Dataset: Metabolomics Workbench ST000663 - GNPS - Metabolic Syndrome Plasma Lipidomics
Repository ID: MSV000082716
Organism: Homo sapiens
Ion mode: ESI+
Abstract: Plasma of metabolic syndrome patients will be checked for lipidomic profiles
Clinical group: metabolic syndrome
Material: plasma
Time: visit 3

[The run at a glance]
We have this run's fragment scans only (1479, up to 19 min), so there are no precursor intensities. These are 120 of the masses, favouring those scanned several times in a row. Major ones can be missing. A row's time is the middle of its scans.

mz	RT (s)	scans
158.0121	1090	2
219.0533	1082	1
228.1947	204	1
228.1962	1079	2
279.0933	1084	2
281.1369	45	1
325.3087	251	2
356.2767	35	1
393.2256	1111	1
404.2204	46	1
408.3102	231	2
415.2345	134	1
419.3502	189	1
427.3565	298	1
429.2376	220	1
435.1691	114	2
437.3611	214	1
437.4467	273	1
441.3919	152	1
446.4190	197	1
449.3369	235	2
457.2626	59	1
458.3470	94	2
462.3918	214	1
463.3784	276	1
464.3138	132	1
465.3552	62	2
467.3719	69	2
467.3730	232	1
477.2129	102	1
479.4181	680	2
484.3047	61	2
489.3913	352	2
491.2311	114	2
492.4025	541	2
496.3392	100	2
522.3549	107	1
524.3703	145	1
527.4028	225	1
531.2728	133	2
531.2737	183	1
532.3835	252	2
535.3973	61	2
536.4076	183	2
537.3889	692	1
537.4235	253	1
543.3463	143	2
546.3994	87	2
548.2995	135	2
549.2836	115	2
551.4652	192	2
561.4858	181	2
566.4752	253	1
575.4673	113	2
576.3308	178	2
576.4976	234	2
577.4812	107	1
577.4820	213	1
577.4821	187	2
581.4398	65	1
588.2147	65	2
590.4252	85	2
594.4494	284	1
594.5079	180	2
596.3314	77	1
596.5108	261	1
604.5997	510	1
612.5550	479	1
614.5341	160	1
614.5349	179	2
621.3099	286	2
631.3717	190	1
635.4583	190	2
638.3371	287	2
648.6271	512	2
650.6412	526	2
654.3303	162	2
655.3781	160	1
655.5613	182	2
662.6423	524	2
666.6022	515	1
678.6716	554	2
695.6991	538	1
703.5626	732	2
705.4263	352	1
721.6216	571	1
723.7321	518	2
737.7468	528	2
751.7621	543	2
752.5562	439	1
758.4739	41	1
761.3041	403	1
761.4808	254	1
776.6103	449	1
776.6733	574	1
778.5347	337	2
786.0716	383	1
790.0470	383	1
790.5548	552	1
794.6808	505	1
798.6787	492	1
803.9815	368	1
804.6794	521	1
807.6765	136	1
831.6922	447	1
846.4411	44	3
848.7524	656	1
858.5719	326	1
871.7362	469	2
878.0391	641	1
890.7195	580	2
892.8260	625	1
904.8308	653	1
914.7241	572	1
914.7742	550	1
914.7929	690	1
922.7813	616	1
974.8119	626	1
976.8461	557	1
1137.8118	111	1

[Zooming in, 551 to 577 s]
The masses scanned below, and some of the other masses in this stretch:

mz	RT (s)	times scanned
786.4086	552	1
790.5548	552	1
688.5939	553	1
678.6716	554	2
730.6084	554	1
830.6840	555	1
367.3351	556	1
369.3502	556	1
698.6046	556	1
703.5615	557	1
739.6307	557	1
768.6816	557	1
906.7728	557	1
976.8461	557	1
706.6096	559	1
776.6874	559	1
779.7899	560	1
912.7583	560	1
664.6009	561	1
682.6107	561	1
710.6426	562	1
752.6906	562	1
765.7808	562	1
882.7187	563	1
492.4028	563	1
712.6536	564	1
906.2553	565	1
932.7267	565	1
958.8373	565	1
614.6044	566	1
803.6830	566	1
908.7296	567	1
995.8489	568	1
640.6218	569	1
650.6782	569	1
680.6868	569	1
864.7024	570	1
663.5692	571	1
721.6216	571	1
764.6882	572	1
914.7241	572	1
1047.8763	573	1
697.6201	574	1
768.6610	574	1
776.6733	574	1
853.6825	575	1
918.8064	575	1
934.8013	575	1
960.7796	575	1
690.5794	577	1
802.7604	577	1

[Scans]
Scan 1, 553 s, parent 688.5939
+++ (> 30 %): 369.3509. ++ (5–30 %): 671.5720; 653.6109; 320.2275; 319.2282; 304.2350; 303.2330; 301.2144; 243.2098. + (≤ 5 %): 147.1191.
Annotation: A weak lead: CE 20:5, C47H74O2, [M+NH4]+. Confidence 0.67.
Peaks: 671.5720 = C47H75O2+ (NH3 lost) | 369.3509 = C27H45+ | 303.2330 = C20H31O2+ | 301.2144 = C20H29O2+ | 243.2098 = C18H27+

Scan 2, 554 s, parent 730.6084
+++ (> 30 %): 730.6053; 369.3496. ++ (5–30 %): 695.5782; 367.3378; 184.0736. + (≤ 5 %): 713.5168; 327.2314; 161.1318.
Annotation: Formula candidates: C42H85NO6P+, score 0.69. Under C42H85NO6P+: assigned ions: 695.5782 C42H80O5P+, 369.3496 C27H45+, 367.3378 C27H43+, 184.0736 C5H15NO4P+, 161.1318 C12H17+.

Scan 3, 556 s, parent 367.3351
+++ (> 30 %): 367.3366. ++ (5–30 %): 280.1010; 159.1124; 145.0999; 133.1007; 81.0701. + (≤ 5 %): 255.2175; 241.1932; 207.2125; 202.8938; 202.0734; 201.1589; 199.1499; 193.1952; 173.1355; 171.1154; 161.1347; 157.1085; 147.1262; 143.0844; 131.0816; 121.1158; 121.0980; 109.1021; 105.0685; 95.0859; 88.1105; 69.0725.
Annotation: Tentative composition C27H43+.

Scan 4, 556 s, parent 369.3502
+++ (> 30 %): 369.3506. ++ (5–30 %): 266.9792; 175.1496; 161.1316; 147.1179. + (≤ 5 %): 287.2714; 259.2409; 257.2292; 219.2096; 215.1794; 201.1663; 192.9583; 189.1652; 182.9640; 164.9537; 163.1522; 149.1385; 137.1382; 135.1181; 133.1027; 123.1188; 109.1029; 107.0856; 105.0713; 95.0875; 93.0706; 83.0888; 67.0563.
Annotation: Composition C27H45+; not identified further. May be an in-source fragment.

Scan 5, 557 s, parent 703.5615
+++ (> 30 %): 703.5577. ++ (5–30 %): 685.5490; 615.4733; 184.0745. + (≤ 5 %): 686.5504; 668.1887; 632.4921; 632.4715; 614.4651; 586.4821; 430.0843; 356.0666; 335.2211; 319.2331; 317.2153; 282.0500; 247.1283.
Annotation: Formula candidates: C42H75N2O6+, score 0.20.

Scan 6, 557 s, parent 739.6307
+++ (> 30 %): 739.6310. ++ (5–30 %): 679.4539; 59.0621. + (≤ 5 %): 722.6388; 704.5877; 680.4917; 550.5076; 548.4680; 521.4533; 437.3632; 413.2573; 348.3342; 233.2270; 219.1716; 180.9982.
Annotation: Composition C47H83N2O4+; not identified further. Another ion of the same compound would help confirm this.

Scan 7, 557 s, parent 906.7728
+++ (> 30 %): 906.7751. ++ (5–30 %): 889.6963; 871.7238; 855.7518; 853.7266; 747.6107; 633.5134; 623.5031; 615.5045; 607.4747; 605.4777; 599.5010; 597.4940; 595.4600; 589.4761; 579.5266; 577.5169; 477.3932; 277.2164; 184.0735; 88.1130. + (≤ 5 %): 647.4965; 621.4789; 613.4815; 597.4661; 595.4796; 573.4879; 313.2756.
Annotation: Composition C55H104NO8+; not identified further. This scan alone may not settle the call. Confidence 0.98.
Peaks: 906.7751 = C55H104NO8+ precursor | 853.7266 = C55H97O6+ (2 H2O + NH3 lost) | 747.6107 = C46H83O7+ (C9H21NO lost) | 605.4777 = C37H65O6+ | 595.4796 = C35H65NO6+• | 595.4600 = C35H63O7+ | 577.5169 = C37H69O4+ | 573.4879 = C37H65O4+ | 477.3932 = C30H53O4+ | 277.2164 = C18H29O2+

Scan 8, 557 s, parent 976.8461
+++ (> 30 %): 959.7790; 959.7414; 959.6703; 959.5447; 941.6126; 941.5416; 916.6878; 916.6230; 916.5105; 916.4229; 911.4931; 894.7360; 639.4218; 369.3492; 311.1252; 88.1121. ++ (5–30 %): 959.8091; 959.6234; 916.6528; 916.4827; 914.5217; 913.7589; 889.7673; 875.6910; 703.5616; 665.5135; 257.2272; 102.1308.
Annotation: Fragments with one fitting formula: 88.1121 C5H14N+.

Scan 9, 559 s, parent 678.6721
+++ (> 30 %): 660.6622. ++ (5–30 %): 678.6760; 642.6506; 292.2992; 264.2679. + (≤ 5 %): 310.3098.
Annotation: A weak lead: Cer 44:1;O2, C44H87NO3, [M+H]+. Confidence 0.66.
Peaks: 678.6760 = C44H88NO3+ precursor | 660.6622 = C44H86NO2+ (H2O lost) | 642.6506 = C44H84NO+ (2 H2O lost) | 310.3098 = C20H40NO+ | 292.2992 = C20H38N+ | 264.2679 = C18H34N+

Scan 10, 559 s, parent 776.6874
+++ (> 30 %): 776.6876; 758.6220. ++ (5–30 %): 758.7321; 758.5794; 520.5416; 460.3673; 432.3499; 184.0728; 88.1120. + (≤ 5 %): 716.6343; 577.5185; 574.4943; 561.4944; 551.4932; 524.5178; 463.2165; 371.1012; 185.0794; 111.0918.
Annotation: Fragments with one fitting formula: 111.0918 C6H11N2+, 88.1120 C5H14N+.

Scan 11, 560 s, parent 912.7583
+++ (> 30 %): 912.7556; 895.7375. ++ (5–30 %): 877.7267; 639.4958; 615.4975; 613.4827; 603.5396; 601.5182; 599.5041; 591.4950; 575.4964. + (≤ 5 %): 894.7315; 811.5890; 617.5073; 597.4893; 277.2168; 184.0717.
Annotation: Mass differences fit NH3 to 895.7375, H2O + NH3 to 877.7267. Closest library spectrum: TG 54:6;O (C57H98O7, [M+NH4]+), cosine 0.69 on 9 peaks; too weak to name it. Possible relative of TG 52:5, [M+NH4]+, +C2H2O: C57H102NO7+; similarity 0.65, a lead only.

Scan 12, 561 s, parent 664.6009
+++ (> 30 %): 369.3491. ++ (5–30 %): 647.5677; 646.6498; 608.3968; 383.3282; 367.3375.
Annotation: Composition C45H78NO2+; not identified further. Confidence 1.00. Class: Steroids and steroid derivatives.
Peaks: 383.3282 = C27H43O+ | 369.3491 = C27H45+ | 367.3375 = C27H43+

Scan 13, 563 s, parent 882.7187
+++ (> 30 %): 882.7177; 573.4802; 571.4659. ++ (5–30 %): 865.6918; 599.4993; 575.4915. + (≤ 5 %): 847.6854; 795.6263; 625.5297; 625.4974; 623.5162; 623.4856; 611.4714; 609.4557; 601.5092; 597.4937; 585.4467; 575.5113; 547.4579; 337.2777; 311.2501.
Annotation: Tentative composition C55H96NO7+.

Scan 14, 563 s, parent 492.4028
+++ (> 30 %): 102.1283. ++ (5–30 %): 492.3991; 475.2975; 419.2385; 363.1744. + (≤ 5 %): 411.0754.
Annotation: Fragments with one fitting formula: 102.1283 C6H16N+. Formula candidates: C30H54NO4+, score 0.24.

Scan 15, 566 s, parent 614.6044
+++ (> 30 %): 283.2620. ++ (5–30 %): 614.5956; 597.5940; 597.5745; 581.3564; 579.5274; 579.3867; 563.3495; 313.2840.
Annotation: Formula candidates: C38H80NO4+, score 0.22.

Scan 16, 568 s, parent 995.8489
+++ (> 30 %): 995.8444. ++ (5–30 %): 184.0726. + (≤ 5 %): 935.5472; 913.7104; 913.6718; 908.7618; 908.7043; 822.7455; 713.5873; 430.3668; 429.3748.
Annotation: [M]+ of C59H116N2O7P; a weak lead is CCCCCCCCC=CCCCCCCCCCCCC(=O)NC(COP(=O)(O)OCC[N+](C)(C)C)C(C=CCCCCCCCCCCCCC)OC(=O)CCCCCCCCCCCCC or something close to it. Confidence 0.52.
Peaks: 995.8444 = C59H116N2O7P+ precursor | 822.7455 = C51H101NO4P+ (C8H15NO3 lost) | 713.5873 = C42H82O6P+ | 430.3668 = C28H48NO2+ | 429.3748 = C29H49O2+ | 184.0726 = C5H15NO4P+

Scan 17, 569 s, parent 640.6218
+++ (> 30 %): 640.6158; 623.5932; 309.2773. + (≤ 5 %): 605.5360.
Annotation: Ion C40H82NO4+, likely [M+NH4]+ of C40H78O4; structure open. This scan alone may not settle the call. Confidence 0.73.
Peaks: 640.6158 = C40H82NO4+ precursor | 623.5932 = C40H79O4+ (NH3 lost) | 309.2773 = C20H37O2+
Chance of each structure for C40H78O4 [M+NH4]+: 3-tetracosanoyloxyhexadecanoic acid, CCCCCCCCCCCCCCCCCCCCCCCC(=O)OC(CCCCCCCCCCCCC)CC(=O)O (0.12) | 3-docosanoyloxyoctadecanoic acid, CCCCCCCCCCCCCCCCCCCCCC(=O)OC(CCCCCCCCCCCCCCC)CC(=O)O (0.08) | 3-icosanoyloxyicosanoic acid, CCCCCCCCCCCCCCCCCCCC(=O)OC(CCCCCCCCCCCCCCCCC)CC(=O)O (0.05) | 7-docosanoyloxyoctadecanoic acid, CCCCCCCCCCCCCCCCCCCCCC(=O)OC(CCCCCCCCCCC)CCCCCC(=O)O (0.04) | not listed (0.71)

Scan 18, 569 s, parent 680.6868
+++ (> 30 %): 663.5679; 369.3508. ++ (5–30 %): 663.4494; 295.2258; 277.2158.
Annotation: Composition C44H90NO3+; not identified further. Confidence 0.98. Class: Sphingolipids.
Peaks: 369.3508 = C27H45+

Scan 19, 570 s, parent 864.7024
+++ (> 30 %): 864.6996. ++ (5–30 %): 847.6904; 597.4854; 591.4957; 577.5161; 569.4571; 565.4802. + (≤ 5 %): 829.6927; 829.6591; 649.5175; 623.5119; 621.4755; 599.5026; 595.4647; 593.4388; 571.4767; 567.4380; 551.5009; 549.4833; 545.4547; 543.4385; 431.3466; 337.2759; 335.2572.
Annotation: Lipid: TG 52:8 (C55H90O6, [M+NH4]+).
Peaks: 864.6996 = C55H94NO6+ precursor | 649.5175 = C43H69O4+ | 623.5119 = C37H69NO6+• | 621.4755 = C40H63NO4+• | 599.5026 = C39H67O4+ | 597.4854 = C39H65O4+ | 591.4957 = C37H67O5+ | 577.5161 = C37H69O4+ | 569.4571 = C37H61O4+ | 567.4380 = C37H59O4+ | 565.4802 = C35H65O5+ | 551.5009 = C35H67O4+ | 545.4547 = C35H61O4+ | 543.4385 = C35H59O4+ | 337.2759 = C24H35N+• | 335.2572 = C21H35O3+

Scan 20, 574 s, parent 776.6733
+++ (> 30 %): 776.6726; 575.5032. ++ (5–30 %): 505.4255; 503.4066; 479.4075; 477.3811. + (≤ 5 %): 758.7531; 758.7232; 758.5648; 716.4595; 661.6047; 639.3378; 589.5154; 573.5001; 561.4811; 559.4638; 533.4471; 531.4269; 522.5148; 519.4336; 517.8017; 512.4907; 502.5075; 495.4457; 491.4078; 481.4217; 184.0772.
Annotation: triacylglycerol; TG 45:3; C48H86O6; [M+NH4]+.
Peaks: 776.6726 = C48H90NO6+ precursor | 589.5154 = C38H69O4+ (C10H21NO2 lost) | 575.5032 = C37H67O4+ | 505.4255 = C32H57O4+ | 503.4066 = C32H55O4+ | 491.4078 = C31H55O4+ | 481.4217 = C30H57O4+ | 479.4075 = C30H55O4+ | 477.3811 = C29H51NO4+•

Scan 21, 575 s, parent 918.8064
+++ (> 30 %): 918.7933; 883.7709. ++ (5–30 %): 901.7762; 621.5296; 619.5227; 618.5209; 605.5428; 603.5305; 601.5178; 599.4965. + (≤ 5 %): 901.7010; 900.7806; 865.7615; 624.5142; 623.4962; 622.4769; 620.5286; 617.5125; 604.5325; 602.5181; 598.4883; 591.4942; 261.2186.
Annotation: Tentative composition C57H108NO7+.
Peaks: 883.7709 = C57H103O6+ (H2O + NH3 lost) | 865.7615 = C57H101O5+ (2 H2O + NH3 lost) | 621.5296 = C38H71NO5+• | 618.5209 = C39H70O5+• | 617.5125 = C39H69O5+ | 603.5305 = C39H71O4+ | 601.5178 = C39H69O4+ | 591.4942 = C37H67O5+

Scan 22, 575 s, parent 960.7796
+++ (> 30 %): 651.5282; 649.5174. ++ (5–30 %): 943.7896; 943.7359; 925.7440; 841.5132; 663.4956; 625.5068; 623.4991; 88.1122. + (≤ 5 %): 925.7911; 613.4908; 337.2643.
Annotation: Tentative composition C56H107NNaO9+. Another ion of the same compound would help confirm this.

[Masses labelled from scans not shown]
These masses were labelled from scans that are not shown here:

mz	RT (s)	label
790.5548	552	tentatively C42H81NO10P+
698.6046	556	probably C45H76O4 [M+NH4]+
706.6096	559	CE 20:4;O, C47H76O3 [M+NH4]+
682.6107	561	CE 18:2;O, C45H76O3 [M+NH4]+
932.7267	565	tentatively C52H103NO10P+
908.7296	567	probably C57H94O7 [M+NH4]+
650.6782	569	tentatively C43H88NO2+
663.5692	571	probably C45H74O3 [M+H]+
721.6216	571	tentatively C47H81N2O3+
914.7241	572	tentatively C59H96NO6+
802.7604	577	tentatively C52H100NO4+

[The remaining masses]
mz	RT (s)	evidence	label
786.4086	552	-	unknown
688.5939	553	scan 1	tentatively CE 20:5, C47H74O2 [M+NH4]+
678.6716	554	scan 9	tentatively Cer 44:1;O2, C44H87NO3 [M+H]+
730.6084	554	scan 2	unknown
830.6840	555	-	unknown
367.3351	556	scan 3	tentatively C27H43+
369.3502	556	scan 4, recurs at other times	probably C27H45+ (perhaps background, or a peak's tail)
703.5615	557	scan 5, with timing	probably [M+Na]+ of the molecule that gives 698.6046 (C45H76O4)
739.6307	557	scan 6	probably C47H83N2O4+
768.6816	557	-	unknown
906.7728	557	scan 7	probably C55H104NO8+
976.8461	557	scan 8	unknown
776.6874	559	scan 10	unknown
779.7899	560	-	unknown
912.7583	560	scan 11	unknown
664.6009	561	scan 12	C45H78NO2+
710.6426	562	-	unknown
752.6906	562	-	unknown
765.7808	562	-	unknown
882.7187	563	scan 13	tentatively C55H96NO7+
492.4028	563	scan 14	unknown
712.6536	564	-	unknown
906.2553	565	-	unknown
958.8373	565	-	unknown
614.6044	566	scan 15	unknown
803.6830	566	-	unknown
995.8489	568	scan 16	tentatively CCCCCCCCC=CCCCCCCCCCCCC(=O)NC(COP(=O)(O)OCC[N+](C)(C)C)C(C=CCCCCCCCCCCCCC)OC(=O)CCCCCCCCCCCCC or an isomer, C59H116N2O7P [M]+
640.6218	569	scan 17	probably C40H78O4 [M+NH4]+
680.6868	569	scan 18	C44H90NO3+
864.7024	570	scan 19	TG 52:8, C55H90O6 [M+NH4]+
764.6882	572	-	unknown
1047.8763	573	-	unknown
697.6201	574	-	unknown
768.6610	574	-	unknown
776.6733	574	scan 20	TG 45:3, C48H86O6 [M+NH4]+
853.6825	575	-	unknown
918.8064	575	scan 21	tentatively C57H108NO7+
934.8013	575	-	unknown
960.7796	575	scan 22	tentatively C56H107NNaO9+
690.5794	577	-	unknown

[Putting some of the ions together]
- At 556 s, 2 masses probably come from one molecule, C45H76O4: 698.6046 [M+NH4]+ and 703.5615 [M+Na]+.